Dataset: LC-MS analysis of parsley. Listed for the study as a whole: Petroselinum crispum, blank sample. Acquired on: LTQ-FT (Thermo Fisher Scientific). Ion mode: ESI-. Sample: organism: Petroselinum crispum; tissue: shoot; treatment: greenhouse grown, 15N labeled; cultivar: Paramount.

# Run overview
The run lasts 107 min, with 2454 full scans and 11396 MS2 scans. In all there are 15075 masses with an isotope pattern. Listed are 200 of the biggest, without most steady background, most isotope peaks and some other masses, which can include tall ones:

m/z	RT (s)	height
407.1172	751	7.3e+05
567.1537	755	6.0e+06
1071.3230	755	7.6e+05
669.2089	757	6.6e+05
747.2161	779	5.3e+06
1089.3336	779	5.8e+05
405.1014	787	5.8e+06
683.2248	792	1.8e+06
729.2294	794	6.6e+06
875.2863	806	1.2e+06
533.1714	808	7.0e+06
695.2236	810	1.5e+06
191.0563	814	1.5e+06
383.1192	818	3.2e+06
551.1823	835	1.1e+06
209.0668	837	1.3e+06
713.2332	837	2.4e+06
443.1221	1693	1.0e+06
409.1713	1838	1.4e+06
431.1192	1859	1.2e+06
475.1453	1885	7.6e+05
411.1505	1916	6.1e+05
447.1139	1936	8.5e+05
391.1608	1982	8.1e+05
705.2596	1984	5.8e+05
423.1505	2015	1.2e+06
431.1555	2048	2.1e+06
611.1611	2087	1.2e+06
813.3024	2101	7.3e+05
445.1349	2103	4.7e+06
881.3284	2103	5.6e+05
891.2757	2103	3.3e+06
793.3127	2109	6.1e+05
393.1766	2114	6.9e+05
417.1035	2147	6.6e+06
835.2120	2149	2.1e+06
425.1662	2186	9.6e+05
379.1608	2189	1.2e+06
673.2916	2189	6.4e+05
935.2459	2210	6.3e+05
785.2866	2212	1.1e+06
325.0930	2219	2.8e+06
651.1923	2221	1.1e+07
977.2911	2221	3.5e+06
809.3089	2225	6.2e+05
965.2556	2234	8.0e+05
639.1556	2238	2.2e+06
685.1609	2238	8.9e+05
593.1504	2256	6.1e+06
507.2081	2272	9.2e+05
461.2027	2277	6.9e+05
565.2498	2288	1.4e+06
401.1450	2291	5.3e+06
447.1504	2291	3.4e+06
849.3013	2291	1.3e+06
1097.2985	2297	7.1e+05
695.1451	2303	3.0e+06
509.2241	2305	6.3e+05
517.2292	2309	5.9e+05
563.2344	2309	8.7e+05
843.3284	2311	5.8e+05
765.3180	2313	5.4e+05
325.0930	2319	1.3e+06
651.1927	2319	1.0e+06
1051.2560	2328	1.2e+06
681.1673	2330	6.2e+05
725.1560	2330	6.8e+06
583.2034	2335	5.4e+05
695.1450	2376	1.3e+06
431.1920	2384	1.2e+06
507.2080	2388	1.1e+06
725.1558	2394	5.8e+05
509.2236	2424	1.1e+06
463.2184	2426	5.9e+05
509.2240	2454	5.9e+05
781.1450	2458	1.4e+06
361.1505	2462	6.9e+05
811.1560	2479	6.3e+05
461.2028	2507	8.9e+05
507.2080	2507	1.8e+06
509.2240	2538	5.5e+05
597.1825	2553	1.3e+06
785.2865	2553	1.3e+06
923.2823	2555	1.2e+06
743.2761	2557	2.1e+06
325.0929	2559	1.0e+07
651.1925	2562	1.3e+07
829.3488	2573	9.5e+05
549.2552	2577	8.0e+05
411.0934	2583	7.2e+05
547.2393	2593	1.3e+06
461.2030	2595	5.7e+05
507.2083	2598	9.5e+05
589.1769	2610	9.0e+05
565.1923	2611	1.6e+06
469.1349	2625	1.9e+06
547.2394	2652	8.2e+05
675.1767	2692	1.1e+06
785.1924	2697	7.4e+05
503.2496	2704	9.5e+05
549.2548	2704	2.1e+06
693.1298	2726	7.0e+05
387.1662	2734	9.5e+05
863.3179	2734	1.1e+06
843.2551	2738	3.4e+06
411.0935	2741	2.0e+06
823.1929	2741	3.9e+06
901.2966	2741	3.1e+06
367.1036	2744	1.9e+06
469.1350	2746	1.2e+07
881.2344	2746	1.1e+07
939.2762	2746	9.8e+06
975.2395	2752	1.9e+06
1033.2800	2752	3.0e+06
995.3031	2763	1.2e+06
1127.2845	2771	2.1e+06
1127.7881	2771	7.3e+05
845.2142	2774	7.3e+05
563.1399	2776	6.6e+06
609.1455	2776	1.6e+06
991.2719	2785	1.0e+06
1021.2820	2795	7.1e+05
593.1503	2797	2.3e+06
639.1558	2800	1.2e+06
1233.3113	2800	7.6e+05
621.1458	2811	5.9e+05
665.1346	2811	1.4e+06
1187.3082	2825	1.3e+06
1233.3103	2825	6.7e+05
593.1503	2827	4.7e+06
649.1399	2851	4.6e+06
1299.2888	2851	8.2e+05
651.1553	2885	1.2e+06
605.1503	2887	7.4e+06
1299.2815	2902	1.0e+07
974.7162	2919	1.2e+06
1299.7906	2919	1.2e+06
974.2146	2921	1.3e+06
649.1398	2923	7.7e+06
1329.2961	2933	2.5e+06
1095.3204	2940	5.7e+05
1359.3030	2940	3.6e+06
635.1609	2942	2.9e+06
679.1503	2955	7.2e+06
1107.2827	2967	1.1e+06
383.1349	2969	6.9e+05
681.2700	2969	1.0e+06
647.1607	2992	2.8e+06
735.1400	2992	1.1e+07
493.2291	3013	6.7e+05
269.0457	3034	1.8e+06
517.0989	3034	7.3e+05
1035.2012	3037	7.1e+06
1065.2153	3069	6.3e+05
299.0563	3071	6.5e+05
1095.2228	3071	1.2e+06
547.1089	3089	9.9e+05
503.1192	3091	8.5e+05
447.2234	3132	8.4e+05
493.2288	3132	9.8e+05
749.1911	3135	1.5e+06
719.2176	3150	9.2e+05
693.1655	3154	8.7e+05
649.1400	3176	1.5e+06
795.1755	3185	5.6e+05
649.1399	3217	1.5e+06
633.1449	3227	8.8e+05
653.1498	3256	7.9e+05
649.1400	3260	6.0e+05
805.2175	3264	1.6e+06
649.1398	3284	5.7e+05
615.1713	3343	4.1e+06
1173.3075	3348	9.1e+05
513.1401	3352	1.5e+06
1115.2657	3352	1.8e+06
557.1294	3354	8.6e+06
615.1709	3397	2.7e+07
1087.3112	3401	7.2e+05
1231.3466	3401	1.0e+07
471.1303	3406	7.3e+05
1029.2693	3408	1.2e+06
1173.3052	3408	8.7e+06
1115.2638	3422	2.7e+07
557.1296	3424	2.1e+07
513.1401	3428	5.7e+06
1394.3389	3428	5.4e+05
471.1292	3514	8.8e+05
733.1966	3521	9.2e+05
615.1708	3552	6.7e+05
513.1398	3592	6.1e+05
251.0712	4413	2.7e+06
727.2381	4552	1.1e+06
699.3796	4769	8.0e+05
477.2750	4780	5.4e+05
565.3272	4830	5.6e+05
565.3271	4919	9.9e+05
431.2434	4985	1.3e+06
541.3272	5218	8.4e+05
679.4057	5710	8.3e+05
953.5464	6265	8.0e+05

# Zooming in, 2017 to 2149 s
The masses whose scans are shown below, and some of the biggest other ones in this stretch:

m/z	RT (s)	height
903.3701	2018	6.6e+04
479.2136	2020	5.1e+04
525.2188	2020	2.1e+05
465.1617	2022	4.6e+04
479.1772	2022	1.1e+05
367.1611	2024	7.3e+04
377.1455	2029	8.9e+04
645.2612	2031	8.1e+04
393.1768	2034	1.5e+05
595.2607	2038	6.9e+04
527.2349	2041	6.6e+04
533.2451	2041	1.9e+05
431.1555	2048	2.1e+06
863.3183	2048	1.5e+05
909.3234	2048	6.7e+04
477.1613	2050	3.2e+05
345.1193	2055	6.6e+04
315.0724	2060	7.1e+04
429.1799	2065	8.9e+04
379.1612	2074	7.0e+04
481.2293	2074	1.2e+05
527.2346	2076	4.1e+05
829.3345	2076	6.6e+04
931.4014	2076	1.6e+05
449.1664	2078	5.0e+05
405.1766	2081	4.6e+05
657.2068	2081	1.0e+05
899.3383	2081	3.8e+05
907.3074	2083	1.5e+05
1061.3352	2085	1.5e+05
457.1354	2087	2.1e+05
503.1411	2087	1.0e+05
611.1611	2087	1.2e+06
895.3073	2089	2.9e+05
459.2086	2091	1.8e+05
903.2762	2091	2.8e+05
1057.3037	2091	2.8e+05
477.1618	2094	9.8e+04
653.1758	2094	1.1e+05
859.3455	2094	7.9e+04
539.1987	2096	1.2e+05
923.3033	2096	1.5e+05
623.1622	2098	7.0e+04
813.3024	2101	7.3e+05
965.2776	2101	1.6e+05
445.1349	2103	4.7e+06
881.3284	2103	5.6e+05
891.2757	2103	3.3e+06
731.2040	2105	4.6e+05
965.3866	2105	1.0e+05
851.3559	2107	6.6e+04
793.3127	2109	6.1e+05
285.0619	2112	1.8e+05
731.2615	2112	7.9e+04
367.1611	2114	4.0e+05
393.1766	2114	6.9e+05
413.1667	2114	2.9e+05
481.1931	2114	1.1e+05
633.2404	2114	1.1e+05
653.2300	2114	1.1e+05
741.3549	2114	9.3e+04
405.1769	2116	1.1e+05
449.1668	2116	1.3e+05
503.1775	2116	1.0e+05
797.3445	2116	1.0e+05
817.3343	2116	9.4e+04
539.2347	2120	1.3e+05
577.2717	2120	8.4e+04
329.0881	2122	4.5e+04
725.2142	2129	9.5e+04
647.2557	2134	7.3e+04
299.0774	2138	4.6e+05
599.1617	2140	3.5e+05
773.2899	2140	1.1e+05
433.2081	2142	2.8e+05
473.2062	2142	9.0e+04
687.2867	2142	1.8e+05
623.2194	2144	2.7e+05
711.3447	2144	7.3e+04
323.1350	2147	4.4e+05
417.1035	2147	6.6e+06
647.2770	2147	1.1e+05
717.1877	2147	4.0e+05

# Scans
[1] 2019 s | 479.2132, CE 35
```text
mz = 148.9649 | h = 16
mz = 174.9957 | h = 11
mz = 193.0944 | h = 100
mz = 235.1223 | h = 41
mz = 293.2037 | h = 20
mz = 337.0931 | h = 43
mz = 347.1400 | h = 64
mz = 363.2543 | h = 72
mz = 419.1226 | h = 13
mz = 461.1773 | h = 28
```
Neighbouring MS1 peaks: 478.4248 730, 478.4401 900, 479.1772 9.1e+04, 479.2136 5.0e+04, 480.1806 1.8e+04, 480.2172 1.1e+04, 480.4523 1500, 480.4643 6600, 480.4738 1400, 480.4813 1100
Best ion formula, uncertain: C21H35O12-. This ion alone may not settle the call. Some main peaks are unassigned, so the spectrum may be mixed. The spectrum may be mixed.

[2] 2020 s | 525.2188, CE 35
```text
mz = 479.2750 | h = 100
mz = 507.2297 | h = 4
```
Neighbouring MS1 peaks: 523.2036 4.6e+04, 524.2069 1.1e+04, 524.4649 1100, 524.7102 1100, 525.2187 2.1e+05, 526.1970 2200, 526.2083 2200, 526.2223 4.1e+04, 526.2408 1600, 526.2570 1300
Best ion formula, uncertain: C22H37O14-. A better scan would help confirm this. Some main peaks are unassigned, so the spectrum may be mixed.

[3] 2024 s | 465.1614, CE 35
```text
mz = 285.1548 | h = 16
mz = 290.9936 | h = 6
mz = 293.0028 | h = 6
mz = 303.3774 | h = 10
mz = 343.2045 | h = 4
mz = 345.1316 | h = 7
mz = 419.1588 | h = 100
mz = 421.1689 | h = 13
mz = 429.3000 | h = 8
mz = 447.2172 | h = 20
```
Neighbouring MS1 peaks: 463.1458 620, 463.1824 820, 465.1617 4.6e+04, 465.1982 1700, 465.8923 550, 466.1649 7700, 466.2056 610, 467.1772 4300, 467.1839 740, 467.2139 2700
Best ion formula, uncertain: C19H29O13-.

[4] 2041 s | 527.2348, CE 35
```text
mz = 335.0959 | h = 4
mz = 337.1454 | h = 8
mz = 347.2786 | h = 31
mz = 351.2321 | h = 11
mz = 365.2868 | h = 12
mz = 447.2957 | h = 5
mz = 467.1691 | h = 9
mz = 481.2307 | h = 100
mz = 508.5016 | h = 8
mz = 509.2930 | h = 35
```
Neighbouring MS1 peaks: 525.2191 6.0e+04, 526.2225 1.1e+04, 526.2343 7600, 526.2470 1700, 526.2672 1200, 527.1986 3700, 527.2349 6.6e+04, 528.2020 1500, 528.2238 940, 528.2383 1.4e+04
The ion is C22H39O14-. Estimated probability 0.91.
Annotated peaks:
481.2307 = C21H37O12- loss of CH2O2

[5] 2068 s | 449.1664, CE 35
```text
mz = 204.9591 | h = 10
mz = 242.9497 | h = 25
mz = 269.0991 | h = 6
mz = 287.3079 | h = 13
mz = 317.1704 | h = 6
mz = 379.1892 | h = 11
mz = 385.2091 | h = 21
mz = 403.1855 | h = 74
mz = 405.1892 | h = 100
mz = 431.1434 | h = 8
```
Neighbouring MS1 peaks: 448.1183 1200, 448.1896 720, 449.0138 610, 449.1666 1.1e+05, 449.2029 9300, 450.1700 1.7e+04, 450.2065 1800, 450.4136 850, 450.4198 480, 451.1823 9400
Best ion formula, uncertain: C19H29O12-. A better scan would help confirm this. Some main peaks are unassigned, so the spectrum may be mixed.

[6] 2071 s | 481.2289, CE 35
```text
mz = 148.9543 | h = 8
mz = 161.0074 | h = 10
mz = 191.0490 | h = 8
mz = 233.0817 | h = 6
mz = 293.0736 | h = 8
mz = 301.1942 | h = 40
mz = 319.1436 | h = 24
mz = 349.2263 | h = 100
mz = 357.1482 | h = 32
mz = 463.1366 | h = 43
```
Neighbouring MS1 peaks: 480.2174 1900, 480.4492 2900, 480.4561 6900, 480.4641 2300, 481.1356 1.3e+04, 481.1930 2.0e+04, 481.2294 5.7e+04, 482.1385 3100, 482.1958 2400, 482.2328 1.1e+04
Best ion formula, uncertain: C21H37O12-. A better scan would help confirm this. Some main peaks are unassigned, so the spectrum may be mixed.

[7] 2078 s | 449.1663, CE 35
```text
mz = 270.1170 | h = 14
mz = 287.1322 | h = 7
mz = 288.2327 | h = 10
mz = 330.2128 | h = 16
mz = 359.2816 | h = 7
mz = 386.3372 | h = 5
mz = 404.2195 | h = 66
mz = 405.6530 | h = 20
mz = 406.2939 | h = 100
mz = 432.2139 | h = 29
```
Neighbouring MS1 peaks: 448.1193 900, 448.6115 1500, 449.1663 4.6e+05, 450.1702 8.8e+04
Best ion formula, uncertain: C19H29O12-. A better scan would help confirm this. Some main peaks are unassigned, so the spectrum may be mixed.

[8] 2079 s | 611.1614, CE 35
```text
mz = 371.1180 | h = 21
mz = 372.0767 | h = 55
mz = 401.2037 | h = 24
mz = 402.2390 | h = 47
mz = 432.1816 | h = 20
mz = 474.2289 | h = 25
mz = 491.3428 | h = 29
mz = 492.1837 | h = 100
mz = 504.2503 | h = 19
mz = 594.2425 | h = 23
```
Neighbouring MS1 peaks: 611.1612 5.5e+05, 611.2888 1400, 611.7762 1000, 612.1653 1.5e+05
Best ion formula, uncertain: C27H31O16-. A better scan would help confirm this. Some main peaks are unassigned, so the spectrum may be mixed.

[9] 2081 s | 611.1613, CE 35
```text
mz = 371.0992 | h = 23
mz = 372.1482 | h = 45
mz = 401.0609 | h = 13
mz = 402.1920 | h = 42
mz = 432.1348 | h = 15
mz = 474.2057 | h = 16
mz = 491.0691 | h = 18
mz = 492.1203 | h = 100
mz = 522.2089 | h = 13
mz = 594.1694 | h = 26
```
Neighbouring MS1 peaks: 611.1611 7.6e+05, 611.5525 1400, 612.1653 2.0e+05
Best ion formula, uncertain: C27H31O16-. A better scan would help confirm this. Some main peaks are unassigned, so the spectrum may be mixed.

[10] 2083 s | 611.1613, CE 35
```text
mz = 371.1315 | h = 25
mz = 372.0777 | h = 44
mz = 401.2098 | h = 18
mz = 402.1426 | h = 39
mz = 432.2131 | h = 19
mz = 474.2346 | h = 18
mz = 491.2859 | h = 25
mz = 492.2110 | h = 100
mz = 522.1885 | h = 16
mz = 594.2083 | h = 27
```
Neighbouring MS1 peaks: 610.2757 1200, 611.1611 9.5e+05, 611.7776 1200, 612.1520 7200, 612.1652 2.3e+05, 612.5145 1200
Best ion formula, uncertain: C27H31O16-. A better scan would help confirm this. Some main peaks are unassigned, so the spectrum may be mixed.

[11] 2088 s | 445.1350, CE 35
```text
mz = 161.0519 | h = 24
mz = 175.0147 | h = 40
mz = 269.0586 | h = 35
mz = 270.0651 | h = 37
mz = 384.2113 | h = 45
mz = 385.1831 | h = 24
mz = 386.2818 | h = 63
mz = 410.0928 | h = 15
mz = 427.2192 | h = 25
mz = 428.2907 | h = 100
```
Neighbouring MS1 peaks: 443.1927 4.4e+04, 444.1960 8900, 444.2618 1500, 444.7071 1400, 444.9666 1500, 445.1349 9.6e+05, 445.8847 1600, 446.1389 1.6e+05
Best ion formula, uncertain: C19H25O12-. A better scan would help confirm this. Some main peaks are unassigned, so the spectrum may be mixed.

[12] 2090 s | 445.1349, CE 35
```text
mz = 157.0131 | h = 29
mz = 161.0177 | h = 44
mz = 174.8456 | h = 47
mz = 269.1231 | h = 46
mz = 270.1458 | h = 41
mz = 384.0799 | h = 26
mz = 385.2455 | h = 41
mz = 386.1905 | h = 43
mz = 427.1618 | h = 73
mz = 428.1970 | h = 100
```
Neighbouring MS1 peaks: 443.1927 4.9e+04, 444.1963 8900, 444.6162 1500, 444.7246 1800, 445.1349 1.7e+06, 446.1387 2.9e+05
Best ion formula, uncertain: C19H25O12-. A better scan would help confirm this. Some main peaks are unassigned, so the spectrum may be mixed.

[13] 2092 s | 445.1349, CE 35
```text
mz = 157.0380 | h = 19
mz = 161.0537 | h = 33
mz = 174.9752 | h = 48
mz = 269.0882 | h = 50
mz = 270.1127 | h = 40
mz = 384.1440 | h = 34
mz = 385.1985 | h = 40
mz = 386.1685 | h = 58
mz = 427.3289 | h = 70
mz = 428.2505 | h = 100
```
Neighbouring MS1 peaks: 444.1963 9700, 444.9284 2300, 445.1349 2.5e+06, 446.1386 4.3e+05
Best ion formula, uncertain: C19H25O12-. A better scan would help confirm this. Some main peaks are unassigned, so the spectrum may be mixed.

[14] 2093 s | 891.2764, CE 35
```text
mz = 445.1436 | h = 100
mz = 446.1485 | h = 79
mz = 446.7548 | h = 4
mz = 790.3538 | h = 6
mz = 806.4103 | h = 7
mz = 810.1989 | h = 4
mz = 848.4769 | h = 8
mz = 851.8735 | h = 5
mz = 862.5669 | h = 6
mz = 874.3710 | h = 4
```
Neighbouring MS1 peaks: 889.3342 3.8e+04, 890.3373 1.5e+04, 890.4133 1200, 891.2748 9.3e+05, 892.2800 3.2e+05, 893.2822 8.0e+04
Best ion formula, uncertain: C38H51O24-. A better scan would help confirm this. Estimated probability 0.84.
Annotated peaks:
445.1436 = C30H21O4-

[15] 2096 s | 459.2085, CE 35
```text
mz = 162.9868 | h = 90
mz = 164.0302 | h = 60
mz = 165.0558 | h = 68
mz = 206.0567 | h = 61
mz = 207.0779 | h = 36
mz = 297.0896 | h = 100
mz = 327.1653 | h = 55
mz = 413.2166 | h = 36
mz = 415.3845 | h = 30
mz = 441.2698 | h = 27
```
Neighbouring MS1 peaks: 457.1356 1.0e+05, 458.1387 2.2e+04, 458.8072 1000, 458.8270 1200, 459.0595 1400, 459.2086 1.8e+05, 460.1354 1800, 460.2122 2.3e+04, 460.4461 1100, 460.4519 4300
Precursor loses C5H8O4 to 327.1653.

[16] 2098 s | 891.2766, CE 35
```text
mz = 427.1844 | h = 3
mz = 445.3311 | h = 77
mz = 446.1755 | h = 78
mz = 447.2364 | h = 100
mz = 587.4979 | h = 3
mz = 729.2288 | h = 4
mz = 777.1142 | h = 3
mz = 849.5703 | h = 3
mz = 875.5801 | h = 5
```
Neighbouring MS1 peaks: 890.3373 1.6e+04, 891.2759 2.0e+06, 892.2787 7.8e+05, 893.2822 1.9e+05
Best ion formula, uncertain: C38H51O24-. A better scan would help confirm this. Estimated probability 0.84.
Annotated peaks:
446.1755 = C27H26O6-•
445.3311 = C28H45O4-

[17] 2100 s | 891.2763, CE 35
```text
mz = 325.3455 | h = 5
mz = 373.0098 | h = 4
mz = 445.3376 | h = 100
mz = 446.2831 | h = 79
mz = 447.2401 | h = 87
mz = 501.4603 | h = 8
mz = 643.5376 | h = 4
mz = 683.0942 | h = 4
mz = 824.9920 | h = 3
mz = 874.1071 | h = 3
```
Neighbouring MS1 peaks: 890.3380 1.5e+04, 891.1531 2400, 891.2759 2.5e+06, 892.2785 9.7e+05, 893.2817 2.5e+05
Best ion formula, uncertain: C38H51O24-. A better scan would help confirm this. Estimated probability 0.84.
Annotated peaks:
683.0942 = C24H27O23-
447.2401 = C25H35O7-
446.2831 = C30H38O3-•

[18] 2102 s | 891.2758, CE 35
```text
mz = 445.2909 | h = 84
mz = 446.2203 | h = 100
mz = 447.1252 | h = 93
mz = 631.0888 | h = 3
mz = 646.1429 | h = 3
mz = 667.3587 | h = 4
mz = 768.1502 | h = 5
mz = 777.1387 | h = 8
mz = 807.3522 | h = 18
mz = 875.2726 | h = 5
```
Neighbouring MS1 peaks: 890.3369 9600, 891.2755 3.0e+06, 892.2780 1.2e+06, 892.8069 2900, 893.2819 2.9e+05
Best ion formula, uncertain: C38H51O24-. A better scan would help confirm this. Estimated probability 0.84.
Annotated peaks:
777.1387 = C30H33O24- loss of C8H18
447.1252 = C29H19O5-

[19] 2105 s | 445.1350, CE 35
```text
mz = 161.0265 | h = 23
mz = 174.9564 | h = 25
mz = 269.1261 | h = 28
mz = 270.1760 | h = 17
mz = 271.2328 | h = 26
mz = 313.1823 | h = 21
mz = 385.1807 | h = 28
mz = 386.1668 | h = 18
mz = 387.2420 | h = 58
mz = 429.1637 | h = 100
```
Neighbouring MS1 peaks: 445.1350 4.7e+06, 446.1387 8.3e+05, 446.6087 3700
Best ion formula, uncertain: C19H25O12-. A better scan would help confirm this. Some main peaks are unassigned, so the spectrum may be mixed.

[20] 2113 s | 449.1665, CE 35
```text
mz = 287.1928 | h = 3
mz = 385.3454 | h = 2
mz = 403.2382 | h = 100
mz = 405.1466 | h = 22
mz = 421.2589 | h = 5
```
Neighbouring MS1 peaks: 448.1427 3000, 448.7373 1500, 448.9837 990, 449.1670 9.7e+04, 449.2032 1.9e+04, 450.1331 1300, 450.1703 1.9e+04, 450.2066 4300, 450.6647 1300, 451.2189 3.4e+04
Best ion formula, uncertain: C19H29O12-. A better scan would help confirm this. Some main peaks are unassigned, so the spectrum may be mixed.

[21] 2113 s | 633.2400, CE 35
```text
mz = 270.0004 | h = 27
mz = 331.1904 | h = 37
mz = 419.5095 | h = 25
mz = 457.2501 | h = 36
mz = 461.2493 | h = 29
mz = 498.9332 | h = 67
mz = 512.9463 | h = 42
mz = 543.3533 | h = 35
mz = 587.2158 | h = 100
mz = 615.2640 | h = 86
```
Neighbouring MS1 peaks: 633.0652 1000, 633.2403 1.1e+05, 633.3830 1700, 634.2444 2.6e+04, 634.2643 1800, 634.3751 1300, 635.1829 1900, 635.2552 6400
Best ion formula, uncertain: C28H41O16-. A better scan would help confirm this. Some main peaks are unassigned, so the spectrum may be mixed.

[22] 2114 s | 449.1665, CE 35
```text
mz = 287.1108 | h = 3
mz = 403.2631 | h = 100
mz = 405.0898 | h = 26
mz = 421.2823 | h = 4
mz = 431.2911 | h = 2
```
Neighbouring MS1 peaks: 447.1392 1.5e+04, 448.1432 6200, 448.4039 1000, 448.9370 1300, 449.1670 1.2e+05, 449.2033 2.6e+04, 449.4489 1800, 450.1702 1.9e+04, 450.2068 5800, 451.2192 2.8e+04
Best ion formula, uncertain: C19H29O12-. A better scan would help confirm this. Some main peaks are unassigned, so the spectrum may be mixed.

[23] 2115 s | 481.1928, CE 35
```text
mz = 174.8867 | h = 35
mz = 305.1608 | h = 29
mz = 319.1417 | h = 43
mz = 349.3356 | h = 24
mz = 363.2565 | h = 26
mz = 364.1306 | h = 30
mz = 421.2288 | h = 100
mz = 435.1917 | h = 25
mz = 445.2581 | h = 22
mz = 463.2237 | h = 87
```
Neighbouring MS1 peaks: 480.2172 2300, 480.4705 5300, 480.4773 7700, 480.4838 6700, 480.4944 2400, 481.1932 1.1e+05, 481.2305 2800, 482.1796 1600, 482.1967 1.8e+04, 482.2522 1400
Precursor loses C6H10O5 to 319.1417, C6H8O6 to 305.1608.

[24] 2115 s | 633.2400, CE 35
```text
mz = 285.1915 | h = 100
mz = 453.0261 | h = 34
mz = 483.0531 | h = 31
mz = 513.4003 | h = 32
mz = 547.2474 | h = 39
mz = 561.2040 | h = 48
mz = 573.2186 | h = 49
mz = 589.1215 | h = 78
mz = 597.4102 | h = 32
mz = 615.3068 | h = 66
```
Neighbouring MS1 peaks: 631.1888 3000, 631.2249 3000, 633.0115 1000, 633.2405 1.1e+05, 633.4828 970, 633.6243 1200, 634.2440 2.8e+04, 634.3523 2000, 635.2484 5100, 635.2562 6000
Best ion formula, uncertain: C28H41O16-. A better scan would help confirm this. Some main peaks are unassigned, so the spectrum may be mixed.

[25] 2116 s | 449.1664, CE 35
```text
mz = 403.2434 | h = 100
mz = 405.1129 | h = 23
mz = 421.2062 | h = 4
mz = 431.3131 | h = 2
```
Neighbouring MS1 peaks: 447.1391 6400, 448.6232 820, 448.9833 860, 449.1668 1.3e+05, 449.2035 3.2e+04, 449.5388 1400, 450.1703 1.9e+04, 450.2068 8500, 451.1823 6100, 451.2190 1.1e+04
Best ion formula, uncertain: C19H29O12-. A better scan would help confirm this. Some main peaks are unassigned, so the spectrum may be mixed.

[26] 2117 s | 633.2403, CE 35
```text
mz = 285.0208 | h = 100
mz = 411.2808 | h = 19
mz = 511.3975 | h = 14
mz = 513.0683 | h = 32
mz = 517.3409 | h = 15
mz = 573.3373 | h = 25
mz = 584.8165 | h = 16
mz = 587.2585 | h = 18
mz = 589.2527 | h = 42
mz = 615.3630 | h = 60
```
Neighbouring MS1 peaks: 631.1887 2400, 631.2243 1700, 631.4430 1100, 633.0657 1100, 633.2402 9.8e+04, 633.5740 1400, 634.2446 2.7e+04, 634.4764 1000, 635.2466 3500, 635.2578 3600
Best ion formula, uncertain: C28H41O16-. Some main peaks are unassigned, so the spectrum may be mixed.

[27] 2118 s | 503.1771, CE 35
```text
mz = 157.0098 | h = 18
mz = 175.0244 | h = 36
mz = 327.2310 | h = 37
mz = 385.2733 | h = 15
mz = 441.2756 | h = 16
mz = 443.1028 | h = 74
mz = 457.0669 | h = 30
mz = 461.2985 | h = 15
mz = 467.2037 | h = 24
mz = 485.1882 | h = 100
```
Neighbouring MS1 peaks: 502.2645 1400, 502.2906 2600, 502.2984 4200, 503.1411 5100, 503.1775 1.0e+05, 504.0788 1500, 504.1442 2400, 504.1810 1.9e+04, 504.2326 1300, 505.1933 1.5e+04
Best ion formula, uncertain: C22H31O13-. Some main peaks are unassigned, so the spectrum may be mixed.

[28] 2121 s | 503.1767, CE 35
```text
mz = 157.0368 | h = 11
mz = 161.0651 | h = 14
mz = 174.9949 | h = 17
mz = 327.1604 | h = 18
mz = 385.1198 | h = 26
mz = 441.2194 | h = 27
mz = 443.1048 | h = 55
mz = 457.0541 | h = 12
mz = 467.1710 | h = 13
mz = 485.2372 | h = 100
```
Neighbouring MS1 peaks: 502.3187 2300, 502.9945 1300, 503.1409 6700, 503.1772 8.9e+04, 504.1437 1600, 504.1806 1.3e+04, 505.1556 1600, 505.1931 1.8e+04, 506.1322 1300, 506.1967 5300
Best ion formula, uncertain: C22H31O13-. A better scan would help confirm this. Some main peaks are unassigned, so the spectrum may be mixed.

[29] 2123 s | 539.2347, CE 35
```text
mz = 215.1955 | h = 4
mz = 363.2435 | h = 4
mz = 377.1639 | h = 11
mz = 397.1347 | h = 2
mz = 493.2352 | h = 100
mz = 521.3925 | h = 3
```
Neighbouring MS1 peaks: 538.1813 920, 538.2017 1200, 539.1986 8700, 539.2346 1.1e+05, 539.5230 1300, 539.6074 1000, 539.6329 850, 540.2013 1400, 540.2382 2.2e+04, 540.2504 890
Candidate ion formulas, none certain: C27H41O7P2-, score 0.20.

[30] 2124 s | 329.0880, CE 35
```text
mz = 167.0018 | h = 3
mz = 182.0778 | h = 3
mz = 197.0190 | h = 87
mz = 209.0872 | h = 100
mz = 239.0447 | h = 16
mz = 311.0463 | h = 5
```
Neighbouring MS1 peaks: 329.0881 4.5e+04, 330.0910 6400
Best ion formula, uncertain: C14H17O9-. A better scan would help confirm this. Some main peaks are unassigned, so the spectrum may be mixed.

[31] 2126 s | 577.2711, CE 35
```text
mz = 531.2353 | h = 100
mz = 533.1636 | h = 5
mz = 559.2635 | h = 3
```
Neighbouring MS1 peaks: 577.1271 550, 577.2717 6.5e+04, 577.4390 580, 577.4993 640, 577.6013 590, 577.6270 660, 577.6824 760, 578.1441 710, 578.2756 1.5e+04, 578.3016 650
Candidate ion formulas, none certain: C25H45N4O7S2-, score 0.11.

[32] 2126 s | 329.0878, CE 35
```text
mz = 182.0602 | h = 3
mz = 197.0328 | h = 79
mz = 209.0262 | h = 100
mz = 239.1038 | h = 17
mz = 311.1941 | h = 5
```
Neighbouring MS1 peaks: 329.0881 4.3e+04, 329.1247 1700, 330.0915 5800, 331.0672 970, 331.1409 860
Best ion formula, uncertain: C14H17O9-. A better scan would help confirm this.

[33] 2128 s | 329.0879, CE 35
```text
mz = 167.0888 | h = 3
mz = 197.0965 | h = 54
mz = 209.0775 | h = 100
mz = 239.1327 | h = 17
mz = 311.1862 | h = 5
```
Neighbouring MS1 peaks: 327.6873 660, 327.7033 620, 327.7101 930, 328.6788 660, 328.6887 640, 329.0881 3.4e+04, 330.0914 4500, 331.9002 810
Best ion formula, uncertain: C14H17O9-. A better scan would help confirm this. Some main peaks are unassigned, so the spectrum may be mixed.

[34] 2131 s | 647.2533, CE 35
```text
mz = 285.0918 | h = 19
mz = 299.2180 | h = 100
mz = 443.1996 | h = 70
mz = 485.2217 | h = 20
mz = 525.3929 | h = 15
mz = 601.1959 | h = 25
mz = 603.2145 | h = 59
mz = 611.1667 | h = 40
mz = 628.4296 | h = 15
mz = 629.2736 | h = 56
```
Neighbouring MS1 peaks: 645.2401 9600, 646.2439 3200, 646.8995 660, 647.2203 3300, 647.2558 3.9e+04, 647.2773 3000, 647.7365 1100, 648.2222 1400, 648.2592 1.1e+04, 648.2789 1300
Candidate ion formulas, none certain: C35H37F2N4O4S-, score 0.10.

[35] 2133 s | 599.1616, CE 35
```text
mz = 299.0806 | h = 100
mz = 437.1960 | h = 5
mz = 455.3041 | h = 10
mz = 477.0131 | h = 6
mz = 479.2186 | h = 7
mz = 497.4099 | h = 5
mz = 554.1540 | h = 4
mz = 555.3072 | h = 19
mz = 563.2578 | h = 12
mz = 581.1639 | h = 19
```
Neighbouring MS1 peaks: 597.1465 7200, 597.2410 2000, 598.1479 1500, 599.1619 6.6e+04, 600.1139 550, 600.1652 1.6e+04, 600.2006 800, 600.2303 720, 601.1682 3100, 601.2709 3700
Best ion formula, uncertain: C26H31O16-. Some main peaks are unassigned, so the spectrum may be mixed.

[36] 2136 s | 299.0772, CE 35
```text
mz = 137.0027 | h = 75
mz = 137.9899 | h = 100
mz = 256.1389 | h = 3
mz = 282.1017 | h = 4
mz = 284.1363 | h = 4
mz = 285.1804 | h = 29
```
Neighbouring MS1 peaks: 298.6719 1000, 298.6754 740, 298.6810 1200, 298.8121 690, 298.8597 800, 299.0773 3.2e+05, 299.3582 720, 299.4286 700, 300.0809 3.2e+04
Best ion formula, uncertain: C13H15O8-. Possibly formed in the source. Some main peaks are unassigned, so the spectrum may be mixed.

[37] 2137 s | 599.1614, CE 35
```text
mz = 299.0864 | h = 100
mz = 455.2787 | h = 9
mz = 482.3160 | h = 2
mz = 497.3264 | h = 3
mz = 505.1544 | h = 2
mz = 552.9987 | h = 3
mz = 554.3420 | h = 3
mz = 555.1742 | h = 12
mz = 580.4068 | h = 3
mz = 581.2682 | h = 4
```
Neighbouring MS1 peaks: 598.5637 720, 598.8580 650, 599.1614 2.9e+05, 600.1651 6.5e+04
Best ion formula, uncertain: C26H31O16-. Estimated probability 0.64.
Annotated peaks:
555.1742 = C25H31O14- loss of CO2

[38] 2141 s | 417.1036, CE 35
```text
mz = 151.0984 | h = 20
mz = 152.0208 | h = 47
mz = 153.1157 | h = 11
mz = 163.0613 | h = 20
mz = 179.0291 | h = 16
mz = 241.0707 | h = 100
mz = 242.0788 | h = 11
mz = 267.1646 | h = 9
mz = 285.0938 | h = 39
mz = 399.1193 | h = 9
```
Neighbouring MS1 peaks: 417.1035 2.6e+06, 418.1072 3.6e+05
Best ion formula, uncertain: C17H21O12-. Estimated probability 0.54.
Annotated peaks:
242.0788 = C11H14O6-•
241.0707 = C11H13O6- loss of C6H8O6
163.0613 = C6H11O5-
151.0984 = C6H15O4-

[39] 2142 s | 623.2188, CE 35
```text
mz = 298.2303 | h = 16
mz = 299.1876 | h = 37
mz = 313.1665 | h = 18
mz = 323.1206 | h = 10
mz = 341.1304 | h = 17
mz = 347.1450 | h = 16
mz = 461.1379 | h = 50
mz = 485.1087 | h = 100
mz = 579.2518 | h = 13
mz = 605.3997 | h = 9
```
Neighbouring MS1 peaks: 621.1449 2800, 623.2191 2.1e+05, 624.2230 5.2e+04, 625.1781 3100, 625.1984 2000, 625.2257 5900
No confident match or formula.

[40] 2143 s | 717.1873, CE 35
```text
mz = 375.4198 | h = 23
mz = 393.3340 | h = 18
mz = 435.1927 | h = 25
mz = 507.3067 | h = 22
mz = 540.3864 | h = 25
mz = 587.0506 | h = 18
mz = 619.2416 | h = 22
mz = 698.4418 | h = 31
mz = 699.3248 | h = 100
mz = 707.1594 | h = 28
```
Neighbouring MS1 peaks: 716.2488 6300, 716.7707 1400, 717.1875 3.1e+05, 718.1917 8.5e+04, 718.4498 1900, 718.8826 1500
Best ion formula, uncertain: C30H37O20-. Some main peaks are unassigned, so the spectrum may be mixed.

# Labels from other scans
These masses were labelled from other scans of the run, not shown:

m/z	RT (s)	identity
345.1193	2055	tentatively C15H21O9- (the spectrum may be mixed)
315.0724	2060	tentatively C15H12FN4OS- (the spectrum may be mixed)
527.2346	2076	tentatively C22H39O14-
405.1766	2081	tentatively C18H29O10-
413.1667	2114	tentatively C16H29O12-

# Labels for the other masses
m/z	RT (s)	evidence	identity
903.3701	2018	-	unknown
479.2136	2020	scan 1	tentatively C21H35O12- (the spectrum may be mixed)
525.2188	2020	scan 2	tentatively C22H37O14- (the spectrum may be mixed)
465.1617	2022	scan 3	tentatively C19H29O13-
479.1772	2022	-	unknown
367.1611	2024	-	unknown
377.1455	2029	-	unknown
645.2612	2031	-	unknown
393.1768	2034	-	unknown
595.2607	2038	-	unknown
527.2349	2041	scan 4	C22H39O14-
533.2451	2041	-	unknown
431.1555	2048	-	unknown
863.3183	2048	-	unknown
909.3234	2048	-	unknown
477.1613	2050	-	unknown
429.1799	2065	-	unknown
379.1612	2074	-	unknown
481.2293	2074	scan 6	tentatively C21H37O12- (the spectrum may be mixed)
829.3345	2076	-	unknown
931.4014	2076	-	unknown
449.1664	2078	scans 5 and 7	tentatively C19H29O12- (the spectrum may be mixed)
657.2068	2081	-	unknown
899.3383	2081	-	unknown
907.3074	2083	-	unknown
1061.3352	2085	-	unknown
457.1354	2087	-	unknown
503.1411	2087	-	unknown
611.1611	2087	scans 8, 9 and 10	tentatively C27H31O16- (the spectrum may be mixed)
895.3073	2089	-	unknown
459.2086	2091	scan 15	unknown
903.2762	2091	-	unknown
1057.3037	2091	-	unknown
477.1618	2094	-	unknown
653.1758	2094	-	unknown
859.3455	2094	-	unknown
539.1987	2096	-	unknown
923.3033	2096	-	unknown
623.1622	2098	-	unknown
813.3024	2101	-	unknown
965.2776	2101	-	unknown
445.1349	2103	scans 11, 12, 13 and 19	tentatively C19H25O12- (the spectrum may be mixed)
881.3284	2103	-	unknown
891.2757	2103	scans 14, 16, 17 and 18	tentatively C38H51O24-
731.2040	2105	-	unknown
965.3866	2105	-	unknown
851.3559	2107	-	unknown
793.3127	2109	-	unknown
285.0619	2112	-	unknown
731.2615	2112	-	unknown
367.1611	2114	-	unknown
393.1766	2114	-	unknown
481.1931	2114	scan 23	unknown
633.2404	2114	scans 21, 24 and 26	tentatively C28H41O16- (the spectrum may be mixed)
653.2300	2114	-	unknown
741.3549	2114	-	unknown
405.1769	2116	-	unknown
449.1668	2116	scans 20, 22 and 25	tentatively C19H29O12- (the spectrum may be mixed)
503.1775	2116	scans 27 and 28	tentatively C22H31O13- (the spectrum may be mixed)
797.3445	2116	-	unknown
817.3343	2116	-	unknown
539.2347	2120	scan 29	unknown
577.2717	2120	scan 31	unknown
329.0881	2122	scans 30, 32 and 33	tentatively C14H17O9- (the spectrum may be mixed)
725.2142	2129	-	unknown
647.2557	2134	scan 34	unknown
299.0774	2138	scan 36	tentatively C13H15O8- (the spectrum may be mixed)
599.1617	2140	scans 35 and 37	tentatively C26H31O16- (the spectrum may be mixed)
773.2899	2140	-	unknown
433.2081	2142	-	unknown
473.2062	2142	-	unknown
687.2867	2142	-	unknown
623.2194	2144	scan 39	unknown
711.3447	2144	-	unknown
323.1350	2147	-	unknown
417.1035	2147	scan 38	tentatively C17H21O12-
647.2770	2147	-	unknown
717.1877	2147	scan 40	tentatively C30H37O20- (the spectrum may be mixed)